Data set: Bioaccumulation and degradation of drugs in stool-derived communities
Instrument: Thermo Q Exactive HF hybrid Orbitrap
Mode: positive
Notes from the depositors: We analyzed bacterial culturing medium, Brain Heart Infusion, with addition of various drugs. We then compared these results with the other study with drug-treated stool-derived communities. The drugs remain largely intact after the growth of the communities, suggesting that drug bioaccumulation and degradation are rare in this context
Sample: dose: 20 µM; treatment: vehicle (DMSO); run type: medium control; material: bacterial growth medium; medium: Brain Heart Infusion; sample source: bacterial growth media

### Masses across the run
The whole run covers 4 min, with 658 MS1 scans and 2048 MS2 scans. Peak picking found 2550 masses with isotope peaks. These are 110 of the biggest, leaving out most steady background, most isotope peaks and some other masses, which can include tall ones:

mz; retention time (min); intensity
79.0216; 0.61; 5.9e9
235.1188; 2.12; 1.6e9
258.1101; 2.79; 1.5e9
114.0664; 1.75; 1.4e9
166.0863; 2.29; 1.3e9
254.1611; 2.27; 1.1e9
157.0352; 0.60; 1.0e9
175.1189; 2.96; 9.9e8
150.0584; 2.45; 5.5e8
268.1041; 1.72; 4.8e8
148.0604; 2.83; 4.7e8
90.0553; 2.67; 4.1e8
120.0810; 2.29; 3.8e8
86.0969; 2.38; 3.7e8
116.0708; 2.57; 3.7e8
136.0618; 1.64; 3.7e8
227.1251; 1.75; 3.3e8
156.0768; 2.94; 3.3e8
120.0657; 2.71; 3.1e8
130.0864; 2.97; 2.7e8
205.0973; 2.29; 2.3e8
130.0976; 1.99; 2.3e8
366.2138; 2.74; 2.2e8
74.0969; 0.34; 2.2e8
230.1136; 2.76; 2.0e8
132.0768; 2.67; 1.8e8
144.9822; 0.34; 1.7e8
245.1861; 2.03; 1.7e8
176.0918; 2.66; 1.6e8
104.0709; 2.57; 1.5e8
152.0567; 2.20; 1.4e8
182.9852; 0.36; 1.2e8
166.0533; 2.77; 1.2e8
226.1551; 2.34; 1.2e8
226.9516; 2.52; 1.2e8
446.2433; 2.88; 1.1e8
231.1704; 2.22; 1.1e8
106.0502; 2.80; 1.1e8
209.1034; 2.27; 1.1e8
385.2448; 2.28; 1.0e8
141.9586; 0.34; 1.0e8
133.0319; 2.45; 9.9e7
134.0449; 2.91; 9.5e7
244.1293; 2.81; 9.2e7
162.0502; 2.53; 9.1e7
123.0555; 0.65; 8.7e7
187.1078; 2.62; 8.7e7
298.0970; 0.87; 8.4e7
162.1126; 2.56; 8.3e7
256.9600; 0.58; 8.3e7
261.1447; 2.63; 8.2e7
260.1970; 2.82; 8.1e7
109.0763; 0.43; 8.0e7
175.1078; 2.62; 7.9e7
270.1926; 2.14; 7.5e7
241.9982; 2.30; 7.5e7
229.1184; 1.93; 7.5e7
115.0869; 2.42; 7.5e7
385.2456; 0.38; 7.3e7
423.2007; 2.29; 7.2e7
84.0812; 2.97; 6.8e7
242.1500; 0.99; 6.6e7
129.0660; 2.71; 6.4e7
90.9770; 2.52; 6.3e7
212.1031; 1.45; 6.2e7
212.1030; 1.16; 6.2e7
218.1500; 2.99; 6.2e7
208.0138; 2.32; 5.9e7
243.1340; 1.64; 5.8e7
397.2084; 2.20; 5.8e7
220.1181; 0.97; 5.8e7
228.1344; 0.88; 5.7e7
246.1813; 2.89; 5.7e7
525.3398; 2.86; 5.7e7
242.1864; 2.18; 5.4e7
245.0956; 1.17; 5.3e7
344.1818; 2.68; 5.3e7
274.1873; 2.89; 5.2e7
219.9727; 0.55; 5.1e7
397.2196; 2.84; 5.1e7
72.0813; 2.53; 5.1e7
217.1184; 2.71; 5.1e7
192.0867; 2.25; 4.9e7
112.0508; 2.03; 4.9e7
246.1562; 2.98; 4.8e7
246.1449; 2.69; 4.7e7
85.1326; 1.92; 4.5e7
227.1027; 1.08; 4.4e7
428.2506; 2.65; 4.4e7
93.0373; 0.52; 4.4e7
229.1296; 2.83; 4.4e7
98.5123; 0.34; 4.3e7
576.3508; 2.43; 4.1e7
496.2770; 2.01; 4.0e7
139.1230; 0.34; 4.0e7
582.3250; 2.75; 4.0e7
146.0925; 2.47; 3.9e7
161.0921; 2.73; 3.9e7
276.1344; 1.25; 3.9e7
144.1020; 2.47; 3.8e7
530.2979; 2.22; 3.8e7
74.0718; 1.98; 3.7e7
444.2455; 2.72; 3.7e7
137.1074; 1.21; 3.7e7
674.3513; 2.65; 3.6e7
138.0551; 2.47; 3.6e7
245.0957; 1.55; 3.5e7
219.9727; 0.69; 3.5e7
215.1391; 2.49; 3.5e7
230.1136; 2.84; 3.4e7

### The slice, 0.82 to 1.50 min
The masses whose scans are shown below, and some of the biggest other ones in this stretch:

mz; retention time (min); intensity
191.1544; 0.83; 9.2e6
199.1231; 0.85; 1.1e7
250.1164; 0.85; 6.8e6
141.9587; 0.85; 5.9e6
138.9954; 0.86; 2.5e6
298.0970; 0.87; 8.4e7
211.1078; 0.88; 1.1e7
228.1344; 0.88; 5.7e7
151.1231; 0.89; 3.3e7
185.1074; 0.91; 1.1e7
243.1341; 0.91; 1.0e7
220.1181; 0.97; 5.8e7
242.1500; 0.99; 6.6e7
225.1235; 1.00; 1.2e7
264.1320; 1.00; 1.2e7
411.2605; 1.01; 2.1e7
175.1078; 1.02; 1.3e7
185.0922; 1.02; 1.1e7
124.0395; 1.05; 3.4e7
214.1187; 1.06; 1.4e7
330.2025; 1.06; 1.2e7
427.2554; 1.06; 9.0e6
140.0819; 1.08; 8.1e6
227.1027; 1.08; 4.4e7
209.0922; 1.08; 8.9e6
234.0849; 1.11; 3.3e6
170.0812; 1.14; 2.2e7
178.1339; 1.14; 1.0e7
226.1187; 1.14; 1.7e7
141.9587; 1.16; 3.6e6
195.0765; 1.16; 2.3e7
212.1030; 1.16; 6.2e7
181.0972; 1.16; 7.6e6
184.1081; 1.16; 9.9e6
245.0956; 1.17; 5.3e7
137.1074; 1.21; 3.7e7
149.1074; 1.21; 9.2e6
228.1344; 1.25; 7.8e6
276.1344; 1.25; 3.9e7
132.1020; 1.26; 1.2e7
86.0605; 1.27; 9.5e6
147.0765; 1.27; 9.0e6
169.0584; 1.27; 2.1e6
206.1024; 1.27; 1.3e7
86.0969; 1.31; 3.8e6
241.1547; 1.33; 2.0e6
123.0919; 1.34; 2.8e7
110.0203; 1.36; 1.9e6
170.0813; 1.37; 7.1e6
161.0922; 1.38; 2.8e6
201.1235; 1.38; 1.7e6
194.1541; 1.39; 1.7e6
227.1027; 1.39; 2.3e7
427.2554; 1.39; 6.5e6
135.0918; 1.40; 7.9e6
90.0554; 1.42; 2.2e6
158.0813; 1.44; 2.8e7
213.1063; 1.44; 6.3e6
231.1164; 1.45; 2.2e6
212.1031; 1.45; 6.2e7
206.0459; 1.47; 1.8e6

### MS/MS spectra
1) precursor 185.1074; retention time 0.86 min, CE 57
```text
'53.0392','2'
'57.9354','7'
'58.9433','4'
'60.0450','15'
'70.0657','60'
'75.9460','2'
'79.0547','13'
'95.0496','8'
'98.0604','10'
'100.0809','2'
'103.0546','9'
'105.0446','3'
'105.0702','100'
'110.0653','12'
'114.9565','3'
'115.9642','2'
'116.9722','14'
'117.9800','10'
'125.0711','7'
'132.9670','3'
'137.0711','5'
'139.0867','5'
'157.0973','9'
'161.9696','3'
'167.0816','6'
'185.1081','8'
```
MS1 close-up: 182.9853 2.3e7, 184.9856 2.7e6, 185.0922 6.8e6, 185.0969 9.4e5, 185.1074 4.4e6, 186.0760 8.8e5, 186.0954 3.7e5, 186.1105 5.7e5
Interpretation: Tentatively 1-[(3-methylphenyl)methyl]pyrazin-1-ium, Cc1cccc(C[n+]2ccncc2)c1 or a related isomer (C12H13N2, [M]+). (p = 0.52) The spectrum may be mixed.
Annotated peaks:
- 185.1081 precursor
- 105.0702 C8H9+
- 103.0546 C8H7+
- 79.0547 C6H7+
- 70.0657 C4H8N+
Ranked candidates for C12H13N2 [M]+:
- 1-[(3-methylphenyl)methyl]pyrazin-1-ium, Cc1cccc(C[n+]2ccncc2)c1 0.43
- 1-[(4-methylphenyl)methyl]pyrazin-1-ium, Cc1ccc(C[n+]2ccncc2)cc1 0.14
- 1-[(2-methylphenyl)methyl]pyrazin-1-ium, Cc1ccccc1C[n+]1ccncc1 0.07
- 1-(2-phenylethyl)pyrazin-1-ium, c1ccc(CC[n+]2ccncc2)cc1 0.04
- something else 0.32

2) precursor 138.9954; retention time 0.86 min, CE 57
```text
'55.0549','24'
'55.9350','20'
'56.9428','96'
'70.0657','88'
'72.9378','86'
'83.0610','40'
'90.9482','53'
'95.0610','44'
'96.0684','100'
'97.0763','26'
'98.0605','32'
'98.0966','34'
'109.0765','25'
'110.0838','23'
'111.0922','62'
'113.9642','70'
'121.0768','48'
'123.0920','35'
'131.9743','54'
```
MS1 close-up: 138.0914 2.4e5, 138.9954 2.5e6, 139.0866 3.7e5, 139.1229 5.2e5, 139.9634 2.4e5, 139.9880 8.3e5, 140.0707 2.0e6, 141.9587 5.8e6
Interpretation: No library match. Formula: undetermined.

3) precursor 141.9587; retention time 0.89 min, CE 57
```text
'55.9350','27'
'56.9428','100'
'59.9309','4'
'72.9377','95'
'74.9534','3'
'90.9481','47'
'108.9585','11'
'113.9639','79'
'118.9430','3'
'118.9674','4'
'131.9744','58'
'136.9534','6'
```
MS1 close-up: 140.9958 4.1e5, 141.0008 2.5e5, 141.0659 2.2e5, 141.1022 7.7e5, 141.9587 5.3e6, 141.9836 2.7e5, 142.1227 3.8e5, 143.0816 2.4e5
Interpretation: Likely inorganic or metal-containing ion. (p = 0.80)

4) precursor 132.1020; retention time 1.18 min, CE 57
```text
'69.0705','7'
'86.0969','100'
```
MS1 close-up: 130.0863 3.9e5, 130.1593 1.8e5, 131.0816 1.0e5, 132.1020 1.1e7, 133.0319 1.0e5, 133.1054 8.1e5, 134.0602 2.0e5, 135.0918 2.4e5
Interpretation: Ion C6H14NO2+, likely [M+H]+ of C6H13NO2; structure open. (p = 0.86). Class: Carboxylic acids and derivatives.
Annotated peaks:
- 86.0969 C5H12N+
- 69.0705 C5H9+

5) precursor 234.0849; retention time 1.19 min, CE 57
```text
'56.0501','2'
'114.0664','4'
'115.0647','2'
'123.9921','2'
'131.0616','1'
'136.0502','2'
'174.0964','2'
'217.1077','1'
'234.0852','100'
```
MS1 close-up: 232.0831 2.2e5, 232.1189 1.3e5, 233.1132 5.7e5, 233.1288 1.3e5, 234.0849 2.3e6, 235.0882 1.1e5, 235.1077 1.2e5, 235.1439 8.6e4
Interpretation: Tentative composition C9H13N3NaO3+. Another ion of the same compound would help confirm this. (p = 0.87).
Annotated peaks:
- 234.0852 precursor
- 136.0502 C6H6N3O+
- 131.0616 C8H7N2+
- 114.0664 C4H8N3O+
- 56.0501 C3H6N+

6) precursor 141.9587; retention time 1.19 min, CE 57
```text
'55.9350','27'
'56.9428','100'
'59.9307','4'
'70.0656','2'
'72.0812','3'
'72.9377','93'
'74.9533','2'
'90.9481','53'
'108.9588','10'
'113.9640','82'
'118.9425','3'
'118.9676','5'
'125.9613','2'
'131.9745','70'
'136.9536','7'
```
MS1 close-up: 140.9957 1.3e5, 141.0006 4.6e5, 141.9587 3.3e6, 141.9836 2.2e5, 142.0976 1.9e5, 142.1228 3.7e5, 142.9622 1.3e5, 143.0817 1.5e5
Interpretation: Likely inorganic or metal-containing ion. (p = 0.80)

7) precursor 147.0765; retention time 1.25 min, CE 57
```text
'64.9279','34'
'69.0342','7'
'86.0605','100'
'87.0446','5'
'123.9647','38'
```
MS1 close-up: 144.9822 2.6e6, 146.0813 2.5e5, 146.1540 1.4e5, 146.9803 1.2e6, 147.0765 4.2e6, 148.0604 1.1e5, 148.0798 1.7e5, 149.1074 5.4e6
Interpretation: [M+H]+ of C5H10N2O3; best candidate, uncertain: 4-Ureido-butyric acid, NC(=O)NCCCC(=O)O. (p = 0.50).
Annotated peaks:
- 87.0446 C4H7O2+
- 86.0605 C4H8NO+
- 69.0342 C4H5O+
Ranked candidates for C5H10N2O3 [M+H]+:
- 4-Ureido-butyric acid, NC(=O)NCCCC(=O)O 0.50
- something else 0.50

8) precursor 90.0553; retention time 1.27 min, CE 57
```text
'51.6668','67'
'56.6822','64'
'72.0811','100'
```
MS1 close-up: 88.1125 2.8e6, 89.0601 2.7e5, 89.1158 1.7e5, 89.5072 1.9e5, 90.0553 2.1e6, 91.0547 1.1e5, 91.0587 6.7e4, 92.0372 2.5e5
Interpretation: Tentative composition C3H8NO2+. This scan alone may not settle the call. Much of the strong signal is not assigned to this ion.

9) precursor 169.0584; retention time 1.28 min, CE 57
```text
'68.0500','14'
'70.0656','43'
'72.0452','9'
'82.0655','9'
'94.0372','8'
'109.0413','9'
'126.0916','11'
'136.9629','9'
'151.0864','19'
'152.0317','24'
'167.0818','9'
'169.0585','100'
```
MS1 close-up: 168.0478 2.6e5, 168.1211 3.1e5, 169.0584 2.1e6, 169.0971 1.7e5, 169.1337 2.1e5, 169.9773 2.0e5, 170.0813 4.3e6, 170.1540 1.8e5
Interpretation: Comes out with scan 7, and together they fit one molecule, C5H10N2O3, as [M+H]+ there and [M+Na]+ here. So this ion is probably C5H10N2NaO3+.
Annotated peaks:
- 169.0585 precursor
- 152.0317 C5H7NNaO3+
- 82.0655 C5H8N+
- 72.0452 C3H6NO+
- 70.0656 C4H8N+
- 68.0500 C4H6N+
Ranked candidates for C5H10N2O3 [M+Na]+:
- Glutamine, NC(=O)CCC(N)C(=O)O 0.34
- 4-Ureido-butyric acid, NC(=O)NCCCC(=O)O 0.05
- something else 0.61

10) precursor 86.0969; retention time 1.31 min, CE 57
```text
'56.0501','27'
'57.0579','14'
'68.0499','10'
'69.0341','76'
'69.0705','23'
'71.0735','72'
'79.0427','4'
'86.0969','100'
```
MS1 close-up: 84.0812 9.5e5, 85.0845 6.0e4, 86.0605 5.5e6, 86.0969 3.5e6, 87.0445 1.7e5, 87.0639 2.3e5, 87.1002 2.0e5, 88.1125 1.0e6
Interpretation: Tentative composition C5H12N+. (p = 0.67) The spectrum may be mixed.
Annotated peaks:
- 86.0969 precursor
- 69.0705 C5H9+
- 56.0501 C3H6N+
Ranked candidates for C5H11N [M+H]+:
- 3-methylbut-1-en-1-amine, CC(C)C=CN 0.11
- Piperidine, C1CCNCC1 0.07
- 2-ethyl-1-methylaziridine, CCC1CN1C 0.04
- something else 0.78

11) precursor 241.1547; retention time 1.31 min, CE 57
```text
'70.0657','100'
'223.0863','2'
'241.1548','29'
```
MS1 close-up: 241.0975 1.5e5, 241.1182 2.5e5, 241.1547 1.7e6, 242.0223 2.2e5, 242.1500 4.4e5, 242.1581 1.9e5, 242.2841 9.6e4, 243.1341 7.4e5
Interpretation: Ion C12H21N2O3+, likely [M+H]+ of C12H20N2O3; structure open. (p = 0.73). Class: Carboxylic acids and derivatives.
Annotated peaks:
- 241.1548 precursor
- 70.0657 C4H8N+
Ranked candidates for C12H20N2O3 [M+H]+:
- O=C(NC1(C(=O)O)CCCCC1)C1CCCN1 0.41
- something else 0.59

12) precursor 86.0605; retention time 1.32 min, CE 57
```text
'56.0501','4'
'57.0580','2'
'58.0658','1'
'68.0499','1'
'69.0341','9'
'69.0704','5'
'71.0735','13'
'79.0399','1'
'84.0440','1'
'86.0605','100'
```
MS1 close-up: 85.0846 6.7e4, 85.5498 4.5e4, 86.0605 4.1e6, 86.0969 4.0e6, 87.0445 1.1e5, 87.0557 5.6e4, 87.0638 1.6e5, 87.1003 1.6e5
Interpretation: Elutes with scan 7, whose fragments include this mass, so it may be a piece formed before the scan. From this scan alone: Tentative composition C4H8NO+.

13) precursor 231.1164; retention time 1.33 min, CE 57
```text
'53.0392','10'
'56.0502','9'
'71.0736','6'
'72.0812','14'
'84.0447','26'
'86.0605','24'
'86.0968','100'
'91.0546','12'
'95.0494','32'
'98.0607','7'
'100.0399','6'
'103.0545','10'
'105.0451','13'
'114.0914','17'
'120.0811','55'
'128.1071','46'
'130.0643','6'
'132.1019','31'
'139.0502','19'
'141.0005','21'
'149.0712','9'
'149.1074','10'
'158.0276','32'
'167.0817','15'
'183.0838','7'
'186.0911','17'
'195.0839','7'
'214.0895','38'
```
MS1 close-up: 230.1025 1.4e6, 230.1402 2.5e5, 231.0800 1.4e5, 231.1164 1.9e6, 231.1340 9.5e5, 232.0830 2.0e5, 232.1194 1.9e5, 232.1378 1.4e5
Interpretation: Tentative composition C10H19N2O2S+. (p = 0.89).
Annotated peaks:
- 214.0895 C10H16NO2S+
- 167.0817 C8H11N2O2+
- 158.0276 C6H8NO2S+
- 149.1074 C9H13N2+
- 149.0712 C8H9N2O+
- 139.0502 C6H7N2O2+
- 132.1019 C6H14NO2+
- 128.1071 C7H14NO+
- 120.0811 C8H10N+
- 114.0914 C6H12NO+
- 105.0451 C6H5N2+
- 103.0545 C8H7+
- 100.0399 C4H6NO2+
- 98.0607 C5H8NO+
- 95.0494 C6H7O+
- 91.0546 C7H7+
- 86.0968 C5H12N+
- 86.0605 C4H8NO+
- 84.0447 C4H6NO+
- 72.0812 C4H10N+
- 56.0502 C3H6N+
- 53.0392 C4H5+

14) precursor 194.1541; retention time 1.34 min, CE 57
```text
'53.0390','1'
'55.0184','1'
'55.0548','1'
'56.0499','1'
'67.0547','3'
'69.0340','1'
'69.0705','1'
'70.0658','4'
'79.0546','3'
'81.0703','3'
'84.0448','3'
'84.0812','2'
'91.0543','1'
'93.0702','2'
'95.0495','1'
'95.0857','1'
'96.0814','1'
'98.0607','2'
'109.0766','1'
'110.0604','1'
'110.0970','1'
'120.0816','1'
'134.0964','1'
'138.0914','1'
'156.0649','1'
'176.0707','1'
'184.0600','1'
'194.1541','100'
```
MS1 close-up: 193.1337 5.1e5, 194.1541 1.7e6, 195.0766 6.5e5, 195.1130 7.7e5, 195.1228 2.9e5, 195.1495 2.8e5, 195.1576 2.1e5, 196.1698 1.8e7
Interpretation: Ion C12H20NO+, likely [M+H]+ of C12H19NO; structure open. (p = 0.84).
Annotated peaks:
- 194.1541 precursor
- 138.0914 C8H12NO+
- 134.0964 C9H12N+
- 120.0816 C8H10N+
- 110.0970 C7H12N+
- 110.0604 C6H8NO+
- 98.0607 C5H8NO+
- 96.0814 C6H10N+
- 95.0857 C7H11+
- 95.0495 C6H7O+
- 93.0702 C7H9+
- 91.0543 C7H7+
- 84.0812 C5H10N+
- 84.0448 C4H6NO+
- 81.0703 C6H9+
- 79.0546 C6H7+
- 70.0658 C4H8N+
- 69.0705 C5H9+
- 69.0340 C4H5O+
- 67.0547 C5H7+
- 56.0499 C3H6N+
- 55.0548 C4H7+
- 55.0184 C3H3O+
- 53.0390 C4H5+
Ranked candidates for C12H19NO [M+H]+:
- 1-azatricyclo[7.3.1.05,13]tridecan-2-one, O=C1CCC2CCCC3CCCN1C32 0.15
- 4-methyl-9-azatricyclo[7.3.0.03,5]dodecan-8-one, CC1C2CCC(=O)N3CCCC3CC12 0.06
- C=CCC1CCCC(=O)N2CCCC12 0.05
- something else 0.74

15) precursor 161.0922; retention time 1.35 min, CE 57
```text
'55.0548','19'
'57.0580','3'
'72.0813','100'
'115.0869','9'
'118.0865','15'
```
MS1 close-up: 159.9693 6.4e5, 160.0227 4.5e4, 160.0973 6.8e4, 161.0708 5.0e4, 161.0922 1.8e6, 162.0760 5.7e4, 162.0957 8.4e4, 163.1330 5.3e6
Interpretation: Likely N-carbamoyl-valine, CC(C)C(NC(N)=O)C(=O)O (C6H12N2O3, [M+H]+). (p = 0.80). Class: Carboxylic acids and derivatives.
Annotated peaks:
- 118.0865 C5H12NO2+
- 115.0869 C5H11N2O+
- 72.0813 C4H10N+ valine immonium
- 55.0548 C4H7+
Ranked candidates for C6H12N2O3 [M+H]+:
- N-carbamoyl-valine, CC(C)C(NC(N)=O)C(=O)O 0.80
- something else 0.20

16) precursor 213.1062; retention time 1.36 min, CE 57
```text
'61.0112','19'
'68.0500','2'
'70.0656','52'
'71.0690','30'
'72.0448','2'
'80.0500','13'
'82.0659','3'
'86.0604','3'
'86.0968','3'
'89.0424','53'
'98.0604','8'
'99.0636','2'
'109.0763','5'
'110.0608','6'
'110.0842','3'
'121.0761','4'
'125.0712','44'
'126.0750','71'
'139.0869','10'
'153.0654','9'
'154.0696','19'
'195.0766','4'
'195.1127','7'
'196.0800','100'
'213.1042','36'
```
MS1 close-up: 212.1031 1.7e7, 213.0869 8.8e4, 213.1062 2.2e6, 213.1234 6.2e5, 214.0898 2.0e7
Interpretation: The ion is C9H14N3O3+. The selected precursor is its M+1 isotope peak.

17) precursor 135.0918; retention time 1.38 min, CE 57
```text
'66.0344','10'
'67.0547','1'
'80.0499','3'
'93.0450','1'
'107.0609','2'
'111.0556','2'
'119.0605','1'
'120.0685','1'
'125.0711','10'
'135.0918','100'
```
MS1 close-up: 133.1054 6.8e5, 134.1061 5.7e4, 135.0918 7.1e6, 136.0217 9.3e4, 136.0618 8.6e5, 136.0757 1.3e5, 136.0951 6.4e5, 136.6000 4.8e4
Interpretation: Ion C8H11N2+, likely [M+H]+ of C8H10N2; structure open. (p = 0.83).
Annotated peaks:
- 135.0918 precursor
- 120.0685 C7H8N2+•
- 119.0605 C7H7N2+
- 107.0609 C6H7N2+
- 93.0450 C5H5N2+
- 80.0499 C5H6N+
- 67.0547 C5H7+
- 66.0344 C4H4N+
Ranked candidates for C8H10N2 [M+H]+:
- 5,6,7,8-tetrahydroquinoxaline, c1cnc2c(n1)CCCC2 0.13
- 2-Allyl-6-methylpyrazine, C=CCc1cncc(C)n1 0.06
- something else 0.81

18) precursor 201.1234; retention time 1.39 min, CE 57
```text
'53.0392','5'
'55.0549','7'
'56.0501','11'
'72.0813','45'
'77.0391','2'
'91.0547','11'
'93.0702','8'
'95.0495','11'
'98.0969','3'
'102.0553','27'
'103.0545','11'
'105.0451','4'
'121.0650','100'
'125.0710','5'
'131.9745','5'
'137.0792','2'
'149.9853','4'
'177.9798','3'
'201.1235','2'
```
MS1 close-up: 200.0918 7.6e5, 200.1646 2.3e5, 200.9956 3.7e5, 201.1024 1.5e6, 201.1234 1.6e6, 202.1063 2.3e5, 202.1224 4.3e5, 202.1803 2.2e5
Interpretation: Tentatively 1-(2-amino-3-methylbutanoyl)azetidine-2-carboxylic acid, CC(C)C(N)C(=O)N1CCC1C(=O)O or a related isomer (C9H16N2O3, [M+H]+). (p = 0.54) The spectrum may be mixed.
Annotated peaks:
- 201.1235 precursor
- 125.0710 C6H9N2O+
- 121.0650 C8H9O+
- 105.0451 C6H5N2+
- 103.0545 C8H7+
- 102.0553 C4H8NO2+
- 95.0495 C6H7O+
- 93.0702 C7H9+
- 91.0547 C7H7+
- 72.0813 C4H10N+
- 56.0501 C3H6N+
- 55.0549 C4H7+
- 53.0392 C4H5+

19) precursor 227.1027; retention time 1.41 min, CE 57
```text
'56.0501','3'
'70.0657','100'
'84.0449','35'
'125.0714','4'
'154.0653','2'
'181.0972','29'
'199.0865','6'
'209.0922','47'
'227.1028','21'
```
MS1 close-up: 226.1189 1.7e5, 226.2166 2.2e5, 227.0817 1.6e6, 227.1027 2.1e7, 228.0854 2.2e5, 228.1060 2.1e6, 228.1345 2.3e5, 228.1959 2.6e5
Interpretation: Tentatively Cyclo(Pro-Glu), O=C(O)CCC1NC(=O)C2CCCN2C1=O or a related isomer (C10H14N2O4, [M+H]+). (p = 0.59).
Annotated peaks:
- 227.1028 precursor
- 209.0922 C10H13N2O3+
- 181.0972 C9H13N2O2+
- 84.0449 C4H6NO+
- 70.0657 C4H8N+

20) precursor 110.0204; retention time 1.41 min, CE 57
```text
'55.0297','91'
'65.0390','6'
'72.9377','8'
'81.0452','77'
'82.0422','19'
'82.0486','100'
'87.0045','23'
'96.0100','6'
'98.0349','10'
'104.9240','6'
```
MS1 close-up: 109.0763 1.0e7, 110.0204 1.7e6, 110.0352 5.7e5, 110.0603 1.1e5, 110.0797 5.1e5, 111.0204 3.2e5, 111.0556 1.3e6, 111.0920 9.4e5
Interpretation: Likely inorganic or metal-containing ion. This scan alone may not settle the call. (p = 0.89)

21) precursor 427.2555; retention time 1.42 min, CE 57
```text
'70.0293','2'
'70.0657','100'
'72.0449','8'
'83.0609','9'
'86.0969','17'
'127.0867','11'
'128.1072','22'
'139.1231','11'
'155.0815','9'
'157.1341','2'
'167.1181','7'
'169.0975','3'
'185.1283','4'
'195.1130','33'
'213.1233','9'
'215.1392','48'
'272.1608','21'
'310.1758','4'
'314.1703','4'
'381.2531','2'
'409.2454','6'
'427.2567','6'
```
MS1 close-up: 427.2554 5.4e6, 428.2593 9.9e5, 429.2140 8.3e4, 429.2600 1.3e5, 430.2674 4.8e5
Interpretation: Ion C20H35N4O6+, likely [M+H]+ of C20H34N4O6; structure open. (p = 0.89). Class: Polypeptides.
Annotated peaks:
- 427.2567 precursor
- 409.2454 C20H33N4O5+
- 272.1608 C12H22N3O4+
- 215.1392 C10H19N2O3+
- 213.1233 C10H17N2O3+
- 195.1130 C10H15N2O2+
- 185.1283 C9H17N2O2+
- 167.1181 C9H15N2O+
- 155.0815 C7H11N2O2+
- 139.1231 C8H15N2+
- 128.1072 C7H14NO+
- 127.0867 C6H11N2O+
- 86.0969 C5H12N+
- 83.0609 C4H7N2+
- 72.0449 C3H6NO+
- 70.0657 C4H8N+
Ranked candidates for C20H34N4O6 [M+H]+:
- CC(=O)NC(CC(C)C)C(=O)NCC(=O)N1CCCC1C(=O)NC(C(=O)O)C(C)C (in silico) 0.12
- something else 0.88

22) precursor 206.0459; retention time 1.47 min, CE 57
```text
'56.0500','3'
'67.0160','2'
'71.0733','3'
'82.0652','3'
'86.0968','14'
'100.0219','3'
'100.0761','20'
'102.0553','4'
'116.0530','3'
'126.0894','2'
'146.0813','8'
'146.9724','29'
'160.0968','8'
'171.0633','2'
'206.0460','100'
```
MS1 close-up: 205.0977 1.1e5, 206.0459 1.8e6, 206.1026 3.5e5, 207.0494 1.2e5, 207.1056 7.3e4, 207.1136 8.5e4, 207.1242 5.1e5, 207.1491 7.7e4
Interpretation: Likely choline sulfate, C[N+](C)(C)CCOS(=O)(=O)[O-] (C5H13NO4S, [M+Na]+). (p = 0.72). Class: Organic sulfuric acids and derivatives.
Annotated peaks:
- 206.0460 precursor
- 146.9724 C2H4NaO4S+
- 126.0894 C5H13NNaO+ (piece *OCC[N+](C)(C)C)
- 102.0553 C4H8NO2+
- 100.0761 C5H10NO+
- 100.0219 C4H6NS+
- 86.0968 C5H12N+
- 82.0652 C5H8N+
- 67.0160 C2H4NaO+
- 56.0500 C3H6N+
Ranked candidates for C5H13NO4S [M+Na]+:
- choline sulfate, C[N+](C)(C)CCOS(=O)(=O)[O-] 0.72
- something else 0.28

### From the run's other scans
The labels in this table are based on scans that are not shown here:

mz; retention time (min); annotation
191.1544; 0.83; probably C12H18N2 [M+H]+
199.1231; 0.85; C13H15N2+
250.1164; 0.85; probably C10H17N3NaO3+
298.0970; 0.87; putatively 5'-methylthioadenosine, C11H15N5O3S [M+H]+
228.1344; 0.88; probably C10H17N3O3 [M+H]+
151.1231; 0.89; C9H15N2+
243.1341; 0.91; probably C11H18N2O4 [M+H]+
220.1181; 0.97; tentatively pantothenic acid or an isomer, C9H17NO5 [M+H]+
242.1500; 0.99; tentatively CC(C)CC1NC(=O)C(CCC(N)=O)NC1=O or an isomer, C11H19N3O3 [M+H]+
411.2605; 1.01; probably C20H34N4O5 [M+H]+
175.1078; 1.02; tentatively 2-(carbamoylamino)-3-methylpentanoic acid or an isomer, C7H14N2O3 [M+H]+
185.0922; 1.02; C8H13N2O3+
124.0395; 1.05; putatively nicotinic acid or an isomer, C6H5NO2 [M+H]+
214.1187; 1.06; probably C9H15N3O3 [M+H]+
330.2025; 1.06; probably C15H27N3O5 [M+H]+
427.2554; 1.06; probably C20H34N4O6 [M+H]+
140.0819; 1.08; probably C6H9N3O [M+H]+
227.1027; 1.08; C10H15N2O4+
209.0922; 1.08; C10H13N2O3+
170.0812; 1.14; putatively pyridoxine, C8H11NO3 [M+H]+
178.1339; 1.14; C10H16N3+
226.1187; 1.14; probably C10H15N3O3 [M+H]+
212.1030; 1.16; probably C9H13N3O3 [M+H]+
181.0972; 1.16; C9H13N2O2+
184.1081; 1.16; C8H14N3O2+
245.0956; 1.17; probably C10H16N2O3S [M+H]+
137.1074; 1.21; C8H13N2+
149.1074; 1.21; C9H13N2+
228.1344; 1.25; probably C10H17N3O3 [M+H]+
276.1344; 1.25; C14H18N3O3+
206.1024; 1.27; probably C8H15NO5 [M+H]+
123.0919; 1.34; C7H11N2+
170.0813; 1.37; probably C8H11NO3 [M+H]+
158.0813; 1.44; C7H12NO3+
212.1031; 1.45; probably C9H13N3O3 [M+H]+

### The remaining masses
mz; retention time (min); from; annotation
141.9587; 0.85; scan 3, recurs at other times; probably an inorganic or metal-containing ion (perhaps background, or a peak's tail)
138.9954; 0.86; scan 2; unknown
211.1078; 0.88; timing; probably [M+H-NH3]+ of the molecule that gives 228.1344 (C10H17N3O3)
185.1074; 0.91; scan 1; tentatively 1-[(3-methylphenyl)methyl]pyrazin-1-ium or an isomer, C12H13N2 [M]+ (the spectrum may be mixed)
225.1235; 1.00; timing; probably [M+H-NH3]+ of the molecule that gives 242.1500 (tentatively CC(C)CC1NC(=O)C(CCC(N)=O)NC1=O or an isomer)
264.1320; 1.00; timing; probably [M+Na]+ of the molecule that gives 242.1500 (tentatively CC(C)CC1NC(=O)C(CCC(N)=O)NC1=O or an isomer)
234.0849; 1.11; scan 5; tentatively C9H13N3NaO3+
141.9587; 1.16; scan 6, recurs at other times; probably an inorganic or metal-containing ion (perhaps background, or a peak's tail)
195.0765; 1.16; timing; probably [M+H-NH3]+ of the molecule that gives 212.1030 (C9H13N3O3)
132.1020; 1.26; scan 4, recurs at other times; probably C6H13NO2 [M+H]+ (perhaps background, or a peak's tail)
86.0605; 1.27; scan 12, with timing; C4H8NO+, probably an in-source fragment of the molecule that gives 147.0765 (tentatively 4-Ureido-butyric acid)
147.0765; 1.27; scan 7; tentatively 4-Ureido-butyric acid, C5H10N2O3 [M+H]+
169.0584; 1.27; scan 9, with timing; probably [M+Na]+ of the molecule that gives 147.0765 (tentatively 4-Ureido-butyric acid)
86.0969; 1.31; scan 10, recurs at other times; tentatively C5H12N+ (the spectrum may be mixed) (perhaps background, or a peak's tail)
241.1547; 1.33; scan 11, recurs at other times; probably C12H20N2O3 [M+H]+ (perhaps background, or a peak's tail)
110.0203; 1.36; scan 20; probably an inorganic or metal-containing ion
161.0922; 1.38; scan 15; likely N-carbamoyl-valine, C6H12N2O3 [M+H]+
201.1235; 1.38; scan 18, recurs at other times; tentatively 1-(2-amino-3-methylbutanoyl)azetidine-2-carboxylic acid or an isomer, C9H16N2O3 [M+H]+ (the spectrum may be mixed) (perhaps background, or a peak's tail)
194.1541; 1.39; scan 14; probably C12H19NO [M+H]+
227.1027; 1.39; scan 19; tentatively Cyclo(Pro-Glu) or an isomer, C10H14N2O4 [M+H]+
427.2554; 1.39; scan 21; probably C20H34N4O6 [M+H]+
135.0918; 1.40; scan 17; probably C8H10N2 [M+H]+
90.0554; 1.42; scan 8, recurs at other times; tentatively C3H8NO2+ (the spectrum may be mixed) (perhaps background, or a peak's tail)
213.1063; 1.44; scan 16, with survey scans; probably an isotope peak of 212.1031
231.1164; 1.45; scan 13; tentatively C10H19N2O2S+
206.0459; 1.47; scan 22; likely choline sulfate, C5H13NO4S [M+Na]+

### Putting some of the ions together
- At 0.88 min, 2 masses probably come from one molecule, C10H17N3O3: 228.1344 [M+H]+ and 211.1078 [M+H-NH3]+.
- At 0.99 min, 3 masses probably come from one molecule, tentatively CC(C)CC1NC(=O)C(CCC(N)=O)NC1=O or an isomer (C11H19N3O3): 242.1500 [M+H]+, 264.1320 [M+Na]+ and 225.1235 [M+H-NH3]+.
- At 1.16 min, 2 masses probably come from one molecule, C9H13N3O3: 212.1030 [M+H]+ and 195.0765 [M+H-NH3]+.
- At 1.27 min, 3 masses probably come from one molecule, tentatively 4-Ureido-butyric acid (C5H10N2O3): 147.0765 [M+H]+, 169.0584 [M+Na]+ and 86.0605 fragment.